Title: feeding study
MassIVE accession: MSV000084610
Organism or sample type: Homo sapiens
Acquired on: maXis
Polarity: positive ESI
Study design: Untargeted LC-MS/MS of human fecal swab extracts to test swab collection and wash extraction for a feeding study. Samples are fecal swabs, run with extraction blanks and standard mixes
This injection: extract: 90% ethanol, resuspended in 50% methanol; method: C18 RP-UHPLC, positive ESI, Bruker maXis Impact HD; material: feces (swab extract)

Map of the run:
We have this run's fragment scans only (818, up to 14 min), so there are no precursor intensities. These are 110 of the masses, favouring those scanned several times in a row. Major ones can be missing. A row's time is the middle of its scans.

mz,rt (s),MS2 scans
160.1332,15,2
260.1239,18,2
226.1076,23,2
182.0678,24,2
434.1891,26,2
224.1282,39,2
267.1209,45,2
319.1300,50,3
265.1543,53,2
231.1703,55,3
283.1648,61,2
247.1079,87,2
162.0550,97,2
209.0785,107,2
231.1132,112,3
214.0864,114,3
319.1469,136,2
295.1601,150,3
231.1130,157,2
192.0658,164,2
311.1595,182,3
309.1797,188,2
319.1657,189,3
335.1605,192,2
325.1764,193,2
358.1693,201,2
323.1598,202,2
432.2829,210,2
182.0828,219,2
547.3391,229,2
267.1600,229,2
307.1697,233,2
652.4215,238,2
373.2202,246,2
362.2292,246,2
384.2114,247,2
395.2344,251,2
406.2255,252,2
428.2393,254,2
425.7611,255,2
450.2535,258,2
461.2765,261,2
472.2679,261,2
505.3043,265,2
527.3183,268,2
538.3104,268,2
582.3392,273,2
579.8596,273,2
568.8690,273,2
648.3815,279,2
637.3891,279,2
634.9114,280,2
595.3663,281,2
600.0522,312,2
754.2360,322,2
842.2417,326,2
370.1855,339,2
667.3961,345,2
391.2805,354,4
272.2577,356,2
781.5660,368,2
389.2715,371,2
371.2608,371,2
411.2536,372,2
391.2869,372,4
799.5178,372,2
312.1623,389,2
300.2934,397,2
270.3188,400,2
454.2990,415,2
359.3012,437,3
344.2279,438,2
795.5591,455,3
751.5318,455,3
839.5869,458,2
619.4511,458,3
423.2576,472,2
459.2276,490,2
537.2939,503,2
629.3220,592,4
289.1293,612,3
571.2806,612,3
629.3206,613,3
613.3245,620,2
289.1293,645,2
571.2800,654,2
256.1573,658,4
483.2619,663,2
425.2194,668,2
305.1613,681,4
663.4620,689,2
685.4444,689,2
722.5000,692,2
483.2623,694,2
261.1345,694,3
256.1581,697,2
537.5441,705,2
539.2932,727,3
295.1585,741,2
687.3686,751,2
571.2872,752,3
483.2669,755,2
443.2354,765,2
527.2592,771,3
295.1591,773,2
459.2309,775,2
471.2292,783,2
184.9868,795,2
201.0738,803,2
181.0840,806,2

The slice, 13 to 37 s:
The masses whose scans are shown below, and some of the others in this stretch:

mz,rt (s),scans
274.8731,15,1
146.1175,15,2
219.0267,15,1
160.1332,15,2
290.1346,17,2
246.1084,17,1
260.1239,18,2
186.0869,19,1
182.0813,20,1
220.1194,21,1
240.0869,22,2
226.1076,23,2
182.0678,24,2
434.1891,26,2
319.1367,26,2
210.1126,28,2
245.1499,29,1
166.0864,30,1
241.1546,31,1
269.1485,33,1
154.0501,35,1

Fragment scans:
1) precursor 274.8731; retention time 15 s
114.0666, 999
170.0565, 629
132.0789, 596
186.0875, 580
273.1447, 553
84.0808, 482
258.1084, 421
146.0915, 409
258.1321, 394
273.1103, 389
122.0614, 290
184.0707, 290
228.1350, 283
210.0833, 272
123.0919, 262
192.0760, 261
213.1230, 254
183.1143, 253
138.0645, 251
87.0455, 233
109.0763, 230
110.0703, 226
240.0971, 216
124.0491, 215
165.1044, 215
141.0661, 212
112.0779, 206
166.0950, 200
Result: Not annotated.

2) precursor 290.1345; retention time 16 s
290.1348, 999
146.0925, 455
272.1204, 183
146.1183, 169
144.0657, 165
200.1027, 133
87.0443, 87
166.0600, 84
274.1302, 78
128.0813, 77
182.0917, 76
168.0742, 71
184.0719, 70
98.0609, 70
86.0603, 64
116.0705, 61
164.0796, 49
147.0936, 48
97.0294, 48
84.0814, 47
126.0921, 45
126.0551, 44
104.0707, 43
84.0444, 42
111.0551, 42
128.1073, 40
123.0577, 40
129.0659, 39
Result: Losses from the precursor: C6H10O5 to 128.0813. Low-mass fragments fit 144.0657 C6H10NO3+, 116.0705 C5H10NO2+, 104.0707 C4H10NO2+, 97.0294 C5H5O2+, 87.0443 C4H7O2+, 86.0603 C4H8NO+, 84.0814 C5H10N+, 84.0444 C4H6NO+.

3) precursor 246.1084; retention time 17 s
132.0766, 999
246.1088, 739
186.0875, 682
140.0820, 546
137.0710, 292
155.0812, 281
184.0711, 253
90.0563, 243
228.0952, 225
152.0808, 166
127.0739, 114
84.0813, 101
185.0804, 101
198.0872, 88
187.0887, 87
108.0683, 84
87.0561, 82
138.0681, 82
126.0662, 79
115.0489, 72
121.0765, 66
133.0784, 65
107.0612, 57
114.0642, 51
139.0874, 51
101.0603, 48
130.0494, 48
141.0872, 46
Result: Composition C9H16N3O5+; not identified further. Confidence 0.92.
Assigned peaks:
m/z 246.1088 C9H16N3O5+ precursor
m/z 198.0872 C8H12N3O3+ (CH4O2 lost)
m/z 186.0875 C7H12N3O3+ (C2H4O2 lost)
m/z 184.0711 C7H10N3O3+ (C2H6O2 lost)
m/z 155.0812 C7H11N2O2+ (C2H5NO3 lost)
m/z 152.0808 C7H10N3O+ (C2H6O4 lost)
m/z 140.0820 C6H10N3O+
m/z 139.0874 C7H11N2O+
m/z 137.0710 C7H9N2O+
m/z 132.0766 C4H10N3O2+
m/z 130.0494 C5H8NO3+
m/z 126.0662 C5H8N3O+
m/z 121.0765 C7H9N2+
m/z 107.0612 C6H7N2+
m/z 101.0603 C5H9O2+
m/z 90.0563 C3H8NO2+
m/z 87.0561 C3H7N2O+
m/z 84.0813 C5H10N+

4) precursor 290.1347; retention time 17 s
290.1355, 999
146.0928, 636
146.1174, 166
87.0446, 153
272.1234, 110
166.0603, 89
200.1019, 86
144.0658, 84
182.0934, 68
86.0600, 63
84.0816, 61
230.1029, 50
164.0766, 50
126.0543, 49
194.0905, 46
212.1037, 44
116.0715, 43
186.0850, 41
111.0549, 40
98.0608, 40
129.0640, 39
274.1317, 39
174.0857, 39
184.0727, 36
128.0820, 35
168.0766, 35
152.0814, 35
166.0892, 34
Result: Losses from the precursor: H2O to 272.1234. Ranked ion formulas (unconfirmed): C11H20N3O6+ 0.87. Top candidate: [M+H]+ of C11H19N3O6. Under C11H20N3O6+: assigned product ions: 272.1234 C11H18N3O5+, 230.1029 C10H16NO5+, 212.1037 C9H14N3O3+, 200.1019 C8H14N3O3+, 182.0934 C8H12N3O2+, 168.0766 C7H10N3O2+, 152.0814 C7H10N3O+, 146.1174 C7H16NO2+, 146.0928 C5H12N3O2+, 144.0658 C6H10NO3+, 128.0820 C5H10N3O+, 126.0543 C6H8NO2+, 116.0715 C5H10NO2+, 111.0549 C5H7N2O+, 98.0608 C5H8NO+, 87.0446 C4H7O2+, 86.0600 C4H8NO+, 84.0816 C5H10N+.

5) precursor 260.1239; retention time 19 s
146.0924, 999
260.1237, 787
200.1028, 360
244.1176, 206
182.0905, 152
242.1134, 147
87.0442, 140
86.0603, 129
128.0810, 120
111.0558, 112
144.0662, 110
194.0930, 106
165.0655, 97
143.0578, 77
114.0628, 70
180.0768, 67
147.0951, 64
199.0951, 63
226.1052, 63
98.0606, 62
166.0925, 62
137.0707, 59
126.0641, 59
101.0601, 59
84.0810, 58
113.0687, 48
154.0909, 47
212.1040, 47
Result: Composition C10H18N3O5+; not identified further. Confidence 0.98.
Assigned peaks:
m/z 260.1237 C10H18N3O5+ precursor
m/z 242.1134 C10H16N3O4+ (H2O lost)
m/z 212.1040 C9H14N3O3+ (CH4O2 lost)
m/z 200.1028 C8H14N3O3+ (C2H4O2 lost)
m/z 194.0930 C9H12N3O2+
m/z 180.0768 C8H10N3O2+
m/z 165.0655 C8H9N2O2+
m/z 146.0924 C5H12N3O2+
m/z 144.0662 C6H10NO3+
m/z 137.0707 C7H9N2O+
m/z 128.0810 C5H10N3O+
m/z 111.0558 C5H7N2O+
m/z 101.0601 C5H9O2+
m/z 98.0606 C5H8NO+
m/z 87.0442 C4H7O2+
m/z 86.0603 C4H8NO+
m/z 84.0810 C5H10N+

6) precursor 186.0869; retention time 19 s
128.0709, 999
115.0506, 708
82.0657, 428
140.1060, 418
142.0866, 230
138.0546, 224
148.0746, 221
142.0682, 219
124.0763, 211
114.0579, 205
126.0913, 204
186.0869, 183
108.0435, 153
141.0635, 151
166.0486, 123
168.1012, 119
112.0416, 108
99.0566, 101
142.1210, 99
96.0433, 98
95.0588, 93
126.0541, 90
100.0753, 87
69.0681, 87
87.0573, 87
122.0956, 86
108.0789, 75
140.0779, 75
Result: Tentative composition C7H12N3O3+.

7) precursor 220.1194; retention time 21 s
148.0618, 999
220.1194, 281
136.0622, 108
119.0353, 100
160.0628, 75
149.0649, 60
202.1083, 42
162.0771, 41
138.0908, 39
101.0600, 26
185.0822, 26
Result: Tentatively Zeatin, CC(=CCNc1nc[nH]c2ncnc1-2)CO (C10H13N5O, [M+H]+). Confidence 0.58. Likely class: Imidazopyrimidines.
Possible structures for C10H13N5O [M+H]+ (probability):
Zeatin, CC(=CCNc1nc[nH]c2ncnc1-2)CO (58%)
3-ethyl-1-(7H-purin-6-yl)azetidin-3-ol, CCC1(O)CN(c2ncnc3nc[nH]c23)C1 (9%)
other (33%)
Assigned peaks:
m/z 220.1194 C10H14N5O+ precursor
m/z 202.1083 C10H12N5+ (H2O lost)
m/z 162.0771 C7H8N5+ (C3H6O lost)
m/z 160.0628 C7H6N5+ (C3H8O lost)
m/z 148.0618 C6H6N5+ (C4H8O lost)
m/z 136.0622 C5H6N5+ (C5H8O lost)
m/z 119.0353 C5H3N4+

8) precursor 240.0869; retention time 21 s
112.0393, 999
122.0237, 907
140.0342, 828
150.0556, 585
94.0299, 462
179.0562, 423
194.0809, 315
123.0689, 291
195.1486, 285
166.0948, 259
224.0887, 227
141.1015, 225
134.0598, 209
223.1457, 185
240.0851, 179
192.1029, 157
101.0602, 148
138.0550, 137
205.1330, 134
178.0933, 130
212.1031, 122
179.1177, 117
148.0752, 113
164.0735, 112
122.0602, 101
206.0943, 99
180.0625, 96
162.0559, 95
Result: C11H14NO5+; most likely C11H13NO5 as [M+H]+. No structure assigned. This scan alone may not settle the call. Confidence 0.92.
Assigned peaks:
m/z 240.0851 C11H14NO5+ precursor
m/z 194.0809 C10H12NO3+ (CH2O2 lost)
m/z 162.0559 C9H8NO2+ (C2H6O3 lost)
m/z 150.0556 C8H8NO2+ (C3H6O3 lost)
m/z 148.0752 C9H10NO+ (C2H4O4 lost)
m/z 140.0342 C6H6NO3+
m/z 138.0550 C7H8NO2+
m/z 134.0598 C8H8NO+
m/z 122.0602 C7H8NO+
m/z 122.0237 C6H4NO2+
m/z 112.0393 C5H6NO2+
m/z 101.0602 C5H9O2+
m/z 94.0299 C5H4NO+

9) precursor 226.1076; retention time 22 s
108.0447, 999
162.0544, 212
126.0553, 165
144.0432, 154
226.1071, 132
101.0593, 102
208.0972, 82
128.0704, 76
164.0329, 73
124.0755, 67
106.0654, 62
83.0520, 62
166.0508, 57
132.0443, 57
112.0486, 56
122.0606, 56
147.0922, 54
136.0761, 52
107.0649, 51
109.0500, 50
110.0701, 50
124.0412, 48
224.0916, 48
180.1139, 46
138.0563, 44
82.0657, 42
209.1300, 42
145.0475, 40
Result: Tentative composition C11H16NO4+. Confidence 0.72.
Assigned peaks:
m/z 226.1071 C11H16NO4+ precursor
m/z 208.0972 C11H14NO3+ (H2O lost)
m/z 166.0508 C8H8NO3+ (C3H8O lost)
m/z 162.0544 C9H8NO2+
m/z 138.0563 C7H8NO2+ (C4H8O2 lost)
m/z 136.0761 C8H10NO+ (C3H6O3 lost)
m/z 132.0443 C8H6NO+
m/z 128.0704 C6H10NO2+ (C5H6O2 lost)
m/z 126.0553 C6H8NO2+
m/z 124.0755 C7H10NO+
m/z 122.0606 C7H8NO+
m/z 108.0447 C6H6NO+
m/z 106.0654 C7H8N+
m/z 101.0593 C5H9O2+
m/z 82.0657 C5H8N+

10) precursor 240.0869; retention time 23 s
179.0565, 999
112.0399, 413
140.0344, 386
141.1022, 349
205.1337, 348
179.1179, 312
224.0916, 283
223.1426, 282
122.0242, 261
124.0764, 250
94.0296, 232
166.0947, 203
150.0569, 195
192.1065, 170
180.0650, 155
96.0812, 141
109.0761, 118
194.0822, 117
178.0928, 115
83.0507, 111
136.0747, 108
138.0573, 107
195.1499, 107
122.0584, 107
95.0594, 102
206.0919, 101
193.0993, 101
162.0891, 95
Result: C11H14NO5+; most likely C11H13NO5 as [M+H]+. No structure assigned. Confidence 0.92. Likely class: Pyridines and derivatives. This scan alone may not settle the call.
Assigned peaks:
m/z 194.0822 C10H12NO3+ (CH2O2 lost)
m/z 180.0650 C9H10NO3+ (C2H4O2 lost)
m/z 140.0344 C6H6NO3+
m/z 136.0747 C8H10NO+
m/z 124.0764 C7H10NO+
m/z 122.0242 C6H4NO2+
m/z 112.0399 C5H6NO2+
m/z 96.0812 C6H10N+
m/z 94.0296 C5H4NO+
m/z 83.0507 C5H7O+

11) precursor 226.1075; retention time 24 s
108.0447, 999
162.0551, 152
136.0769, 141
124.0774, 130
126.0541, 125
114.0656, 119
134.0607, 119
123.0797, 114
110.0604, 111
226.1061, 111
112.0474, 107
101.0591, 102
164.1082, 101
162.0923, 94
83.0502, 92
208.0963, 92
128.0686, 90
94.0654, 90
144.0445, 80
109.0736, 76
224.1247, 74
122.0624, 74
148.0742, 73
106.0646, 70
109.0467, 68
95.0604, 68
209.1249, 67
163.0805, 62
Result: C11H16NO4+; most likely C11H15NO4 as [M+H]+. No structure assigned. Confidence 0.74.
Assigned peaks:
m/z 226.1061 C11H16NO4+ precursor
m/z 208.0963 C11H14NO3+ (H2O lost)
m/z 164.1082 C10H14NO+ (CH2O3 lost)
m/z 162.0923 C10H12NO+ (CH2O2 + H2O lost)
m/z 162.0551 C9H8NO2+
m/z 144.0445 C9H6NO+
m/z 136.0769 C8H10NO+ (C3H6O3 lost)
m/z 134.0607 C8H8NO+ (C3H8O3 lost)
m/z 126.0541 C6H8NO2+
m/z 123.0797 C8H11O+
m/z 110.0604 C6H8NO+
m/z 108.0447 C6H6NO+
m/z 106.0646 C7H8N+
m/z 101.0591 C5H9O2+
m/z 94.0654 C6H8N+
m/z 83.0502 C5H7O+

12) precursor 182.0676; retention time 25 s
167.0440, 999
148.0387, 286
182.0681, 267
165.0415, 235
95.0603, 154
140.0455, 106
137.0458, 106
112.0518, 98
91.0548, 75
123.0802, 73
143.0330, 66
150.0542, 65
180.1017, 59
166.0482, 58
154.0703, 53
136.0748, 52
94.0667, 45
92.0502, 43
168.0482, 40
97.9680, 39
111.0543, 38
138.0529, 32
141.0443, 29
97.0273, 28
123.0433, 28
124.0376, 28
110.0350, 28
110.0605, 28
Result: C6H8N5O2+; most likely C6H7N5O2 as [M+H]+. No structure assigned. Confidence 0.93.
Possible structures for C6H7N5O2 [M+H]+ (probability):
2-amino-8-methoxy-1,7-dihydropurin-6-one, COc1nc2nc(N)[nH]c(=O)c2[nH]1 (7%)
2-imino-7-methyl-3H-purine-6,8-diol, Cn1c(=O)[nH]c2[nH]c(N)nc(=O)c21 (3%)
other (90%)
Assigned peaks:
m/z 182.0681 C6H8N5O2+ precursor
m/z 165.0415 C6H5N4O2+ (NH3 lost)
m/z 140.0455 C5H6N3O2+ (CH2N2 lost)
m/z 137.0458 C5H5N4O+ (CH3NO lost)
m/z 112.0518 C4H6N3O+ (C2H2N2O lost)
m/z 95.0603 C5H7N2+ (CHN3O2 lost)

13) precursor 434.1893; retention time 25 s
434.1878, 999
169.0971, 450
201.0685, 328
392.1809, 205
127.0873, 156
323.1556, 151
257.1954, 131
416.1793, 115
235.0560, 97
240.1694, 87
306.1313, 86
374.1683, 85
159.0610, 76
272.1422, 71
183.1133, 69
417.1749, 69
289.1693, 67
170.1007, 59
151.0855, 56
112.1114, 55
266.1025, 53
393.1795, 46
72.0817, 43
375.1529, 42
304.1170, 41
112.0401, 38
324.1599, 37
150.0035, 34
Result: C17H32N5O4S2+; most likely C17H31N5O4S2 as [M+H]+. No structure assigned. Confidence 0.83. Likely class: Carboxylic acids and derivatives.
Assigned peaks:
m/z 434.1878 C17H32N5O4S2+ precursor
m/z 416.1793 C17H30N5O3S2+ (H2O lost)
m/z 392.1809 C15H30N5O3S2+ (C2H2O lost)
m/z 375.1529 C15H27N4O3S2+ (C2H5NO lost)
m/z 374.1683 C15H28N5O2S2+ (C2H4O2 lost)
m/z 306.1313 C12H24N3O2S2+
m/z 304.1170 C12H22N3O2S2+
m/z 289.1693 C12H25N4O2S+
m/z 266.1025 C14H20NS2+
m/z 240.1694 C12H22N3O2+
m/z 183.1133 C9H15N2O2+
m/z 169.0971 C8H13N2O2+
m/z 127.0873 C6H11N2O+
m/z 112.1114 C7H14N+
m/z 112.0401 C5H6NO2+
m/z 72.0817 C4H10N+

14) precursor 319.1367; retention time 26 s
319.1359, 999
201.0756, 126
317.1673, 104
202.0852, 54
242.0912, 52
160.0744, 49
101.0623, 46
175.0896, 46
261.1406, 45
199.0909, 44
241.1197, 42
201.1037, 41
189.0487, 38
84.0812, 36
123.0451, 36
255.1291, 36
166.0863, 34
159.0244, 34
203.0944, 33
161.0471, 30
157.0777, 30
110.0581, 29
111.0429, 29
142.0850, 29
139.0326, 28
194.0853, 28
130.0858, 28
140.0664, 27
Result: Low-mass fragments fit 84.0812 C5H10N+. Possible markers: 84.0812 (lysine or pipecolate immonium).

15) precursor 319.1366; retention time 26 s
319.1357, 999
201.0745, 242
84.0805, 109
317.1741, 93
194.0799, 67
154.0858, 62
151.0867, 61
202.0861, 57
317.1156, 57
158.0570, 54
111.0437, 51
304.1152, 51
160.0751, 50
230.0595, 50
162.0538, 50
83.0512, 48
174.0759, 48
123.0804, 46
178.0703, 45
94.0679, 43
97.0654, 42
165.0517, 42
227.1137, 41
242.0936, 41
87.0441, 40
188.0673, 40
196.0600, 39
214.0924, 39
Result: Low-mass fragments fit 87.0441 C4H7O2+, 84.0805 C5H10N+. Possible markers: 84.0805 (lysine or pipecolate immonium).

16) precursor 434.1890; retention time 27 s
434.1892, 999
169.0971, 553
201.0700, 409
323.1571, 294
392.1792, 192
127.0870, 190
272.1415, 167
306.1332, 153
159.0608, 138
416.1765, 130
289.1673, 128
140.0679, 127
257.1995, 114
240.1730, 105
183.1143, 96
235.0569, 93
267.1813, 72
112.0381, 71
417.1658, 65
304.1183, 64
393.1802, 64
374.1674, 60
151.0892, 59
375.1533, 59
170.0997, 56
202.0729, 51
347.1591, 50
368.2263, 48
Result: C17H32N5O4S2+; most likely C17H31N5O4S2 as [M+H]+. No structure assigned. Confidence 0.84. Likely class: Carboxylic acids and derivatives.
Assigned peaks:
m/z 434.1892 C17H32N5O4S2+ precursor
m/z 417.1658 C17H29N4O4S2+ (NH3 lost)
m/z 416.1765 C17H30N5O3S2+ (H2O lost)
m/z 392.1792 C15H30N5O3S2+ (C2H2O lost)
m/z 375.1533 C15H27N4O3S2+ (C2H5NO lost)
m/z 374.1674 C15H28N5O2S2+ (C2H4O2 lost)
m/z 347.1591 C14H27N4O2S2+ (C3H5NO2 lost)
m/z 306.1332 C12H24N3O2S2+
m/z 267.1813 C13H23N4O2+
m/z 183.1143 C9H15N2O2+
m/z 169.0971 C8H13N2O2+
m/z 127.0870 C6H11N2O+

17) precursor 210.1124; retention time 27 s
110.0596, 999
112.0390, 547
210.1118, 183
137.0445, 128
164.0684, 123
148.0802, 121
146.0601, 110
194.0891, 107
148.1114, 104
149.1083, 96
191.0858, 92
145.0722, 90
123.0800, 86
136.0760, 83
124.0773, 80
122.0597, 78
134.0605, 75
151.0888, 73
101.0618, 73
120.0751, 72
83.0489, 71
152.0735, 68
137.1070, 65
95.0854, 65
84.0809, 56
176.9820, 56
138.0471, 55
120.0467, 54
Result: C11H16NO3+; most likely C11H15NO3 as [M+H]+. No structure assigned. Confidence 0.81.
Assigned peaks:
m/z 210.1118 C11H16NO3+ precursor
m/z 148.1114 C10H14N+ (CH2O3 lost)
m/z 146.0601 C9H8NO+
m/z 136.0760 C8H10NO+ (C3H6O2 lost)
m/z 134.0605 C8H8NO+ (C3H8O2 lost)
m/z 124.0773 C7H10NO+ (C4H6O2 lost)
m/z 123.0800 C8H11O+ (C3H5NO2 lost)
m/z 122.0597 C7H8NO+ (C4H8O2 lost)
m/z 112.0390 C5H6NO2+ (C6H10O lost)
m/z 110.0596 C6H8NO+
m/z 95.0854 C7H11+
m/z 84.0809 C5H10N+
m/z 83.0489 C5H7O+

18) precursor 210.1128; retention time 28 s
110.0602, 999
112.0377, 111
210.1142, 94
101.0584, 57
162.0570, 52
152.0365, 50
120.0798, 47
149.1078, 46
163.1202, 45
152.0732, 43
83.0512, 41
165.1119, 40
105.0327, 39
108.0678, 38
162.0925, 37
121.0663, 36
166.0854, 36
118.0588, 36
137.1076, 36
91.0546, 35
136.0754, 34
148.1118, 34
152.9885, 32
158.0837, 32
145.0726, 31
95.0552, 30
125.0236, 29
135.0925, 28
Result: C11H16NO3+; most likely C11H15NO3 as [M+H]+. No structure assigned. Confidence 0.82.
Assigned peaks:
m/z 210.1142 C11H16NO3+ precursor
m/z 120.0798 C8H10N+ (C3H6O3 lost)
m/z 110.0602 C6H8NO+

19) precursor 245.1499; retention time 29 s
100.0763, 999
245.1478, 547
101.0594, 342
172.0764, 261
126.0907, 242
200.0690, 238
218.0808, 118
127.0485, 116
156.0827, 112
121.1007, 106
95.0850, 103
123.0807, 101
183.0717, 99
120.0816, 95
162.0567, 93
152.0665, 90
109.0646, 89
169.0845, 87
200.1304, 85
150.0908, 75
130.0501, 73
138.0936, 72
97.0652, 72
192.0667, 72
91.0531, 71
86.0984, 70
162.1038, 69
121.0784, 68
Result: Tentative composition C11H21N2O4+. Confidence 0.56.
Assigned peaks:
m/z 245.1478 C11H21N2O4+ precursor
m/z 150.0908 C9H12NO+
m/z 130.0501 C5H8NO3+
m/z 126.0907 C7H12NO+
m/z 123.0807 C8H11O+
m/z 121.1007 C9H13+
m/z 120.0816 C8H10N+
m/z 109.0646 C7H9O+
m/z 101.0594 C5H9O2+
m/z 100.0763 C5H10NO+
m/z 97.0652 C6H9O+
m/z 95.0850 C7H11+
m/z 91.0531 C7H7+

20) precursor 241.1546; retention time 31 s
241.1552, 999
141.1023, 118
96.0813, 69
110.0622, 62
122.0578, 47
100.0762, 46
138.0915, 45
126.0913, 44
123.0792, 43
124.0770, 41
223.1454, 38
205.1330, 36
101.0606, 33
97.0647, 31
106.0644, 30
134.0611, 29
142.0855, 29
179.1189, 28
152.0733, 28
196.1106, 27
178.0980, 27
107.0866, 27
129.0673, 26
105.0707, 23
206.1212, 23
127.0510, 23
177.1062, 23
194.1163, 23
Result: Tentative composition C12H21N2O3+. Confidence 0.54.
Assigned peaks:
m/z 241.1552 C12H21N2O3+ precursor
m/z 223.1454 C12H19N2O2+ (H2O lost)
m/z 205.1330 C12H17N2O+ (2 H2O lost)
m/z 194.1163 C11H16NO2+ (CH5NO lost)
m/z 179.1189 C10H15N2O+ (C2H6O2 lost)
m/z 142.0855 C7H12NO2+ (C5H9NO lost)
m/z 141.1023 C7H13N2O+
m/z 138.0915 C8H12NO+
m/z 129.0673 C5H9N2O2+
m/z 127.0510 C5H7N2O2+
m/z 126.0913 C7H12NO+
m/z 124.0770 C7H10NO+
m/z 107.0866 C8H11+
m/z 106.0644 C7H8N+
m/z 105.0707 C8H9+
m/z 101.0606 C5H9O2+
m/z 100.0762 C5H10NO+
m/z 97.0647 C6H9O+
m/z 96.0813 C6H10N+

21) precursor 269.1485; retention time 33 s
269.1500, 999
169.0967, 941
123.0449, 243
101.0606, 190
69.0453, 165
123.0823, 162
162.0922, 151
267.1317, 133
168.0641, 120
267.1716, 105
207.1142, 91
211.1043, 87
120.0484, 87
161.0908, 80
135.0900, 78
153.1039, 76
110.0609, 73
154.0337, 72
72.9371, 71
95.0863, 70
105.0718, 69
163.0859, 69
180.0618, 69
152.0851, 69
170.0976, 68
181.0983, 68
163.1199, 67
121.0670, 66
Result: Tentative composition C13H21N2O4+. This scan alone may not settle the call. Confidence 0.75.
Assigned peaks:
m/z 269.1500 C13H21N2O4+ precursor
m/z 207.1142 C11H15N2O2+ (C2H6O2 lost)
m/z 181.0983 C9H13N2O2+ (C4H8O2 lost)
m/z 169.0967 C8H13N2O2+
m/z 163.0859 C9H11N2O+
m/z 162.0922 C10H12NO+
m/z 153.1039 C8H13N2O+
m/z 123.0449 C7H7O2+
m/z 110.0609 C6H8NO+
m/z 101.0606 C5H9O2+
m/z 95.0863 C7H11+
m/z 69.0453 C3H5N2+

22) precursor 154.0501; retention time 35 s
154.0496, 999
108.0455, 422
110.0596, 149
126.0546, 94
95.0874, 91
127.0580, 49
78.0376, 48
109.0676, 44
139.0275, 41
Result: C7H8NO3+; most likely C7H7NO3 as [M+H]+. No structure assigned. Confidence 0.94.
Possible structures for C7H7NO3 [M+H]+ (probability):
5-Aminosalicylic acid, Nc1ccc(O)c(C(=O)O)c1 (27%)
other (73%)
Assigned peaks:
m/z 154.0496 C7H8NO3+ precursor
m/z 126.0546 C6H8NO2+ (CO lost)
m/z 110.0596 C6H8NO+ (CO2 lost)
m/z 108.0455 C6H6NO+ (CH2O2 lost)

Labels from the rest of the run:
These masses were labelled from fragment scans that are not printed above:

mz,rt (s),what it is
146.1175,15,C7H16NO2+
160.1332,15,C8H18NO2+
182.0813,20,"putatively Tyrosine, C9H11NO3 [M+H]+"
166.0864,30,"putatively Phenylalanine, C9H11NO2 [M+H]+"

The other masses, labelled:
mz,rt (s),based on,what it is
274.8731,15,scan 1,no label
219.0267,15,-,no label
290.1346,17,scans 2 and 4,no label
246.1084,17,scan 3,C9H16N3O5+
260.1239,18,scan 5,C10H18N3O5+
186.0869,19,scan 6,tentatively C7H12N3O3+
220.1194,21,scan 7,"tentatively Zeatin, C10H13N5O [M+H]+"
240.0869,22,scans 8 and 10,probably C11H13NO5 [M+H]+
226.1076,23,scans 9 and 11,probably C11H15NO4 [M+H]+
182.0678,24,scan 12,probably C6H7N5O2 [M+H]+
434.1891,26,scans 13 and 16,probably C17H31N5O4S2 [M+H]+
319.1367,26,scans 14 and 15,no label
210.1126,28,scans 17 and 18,probably C11H15NO3 [M+H]+
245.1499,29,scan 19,tentatively C11H21N2O4+
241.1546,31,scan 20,tentatively C12H21N2O3+
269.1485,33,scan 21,tentatively C13H21N2O4+
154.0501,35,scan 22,probably C7H7NO3 [M+H]+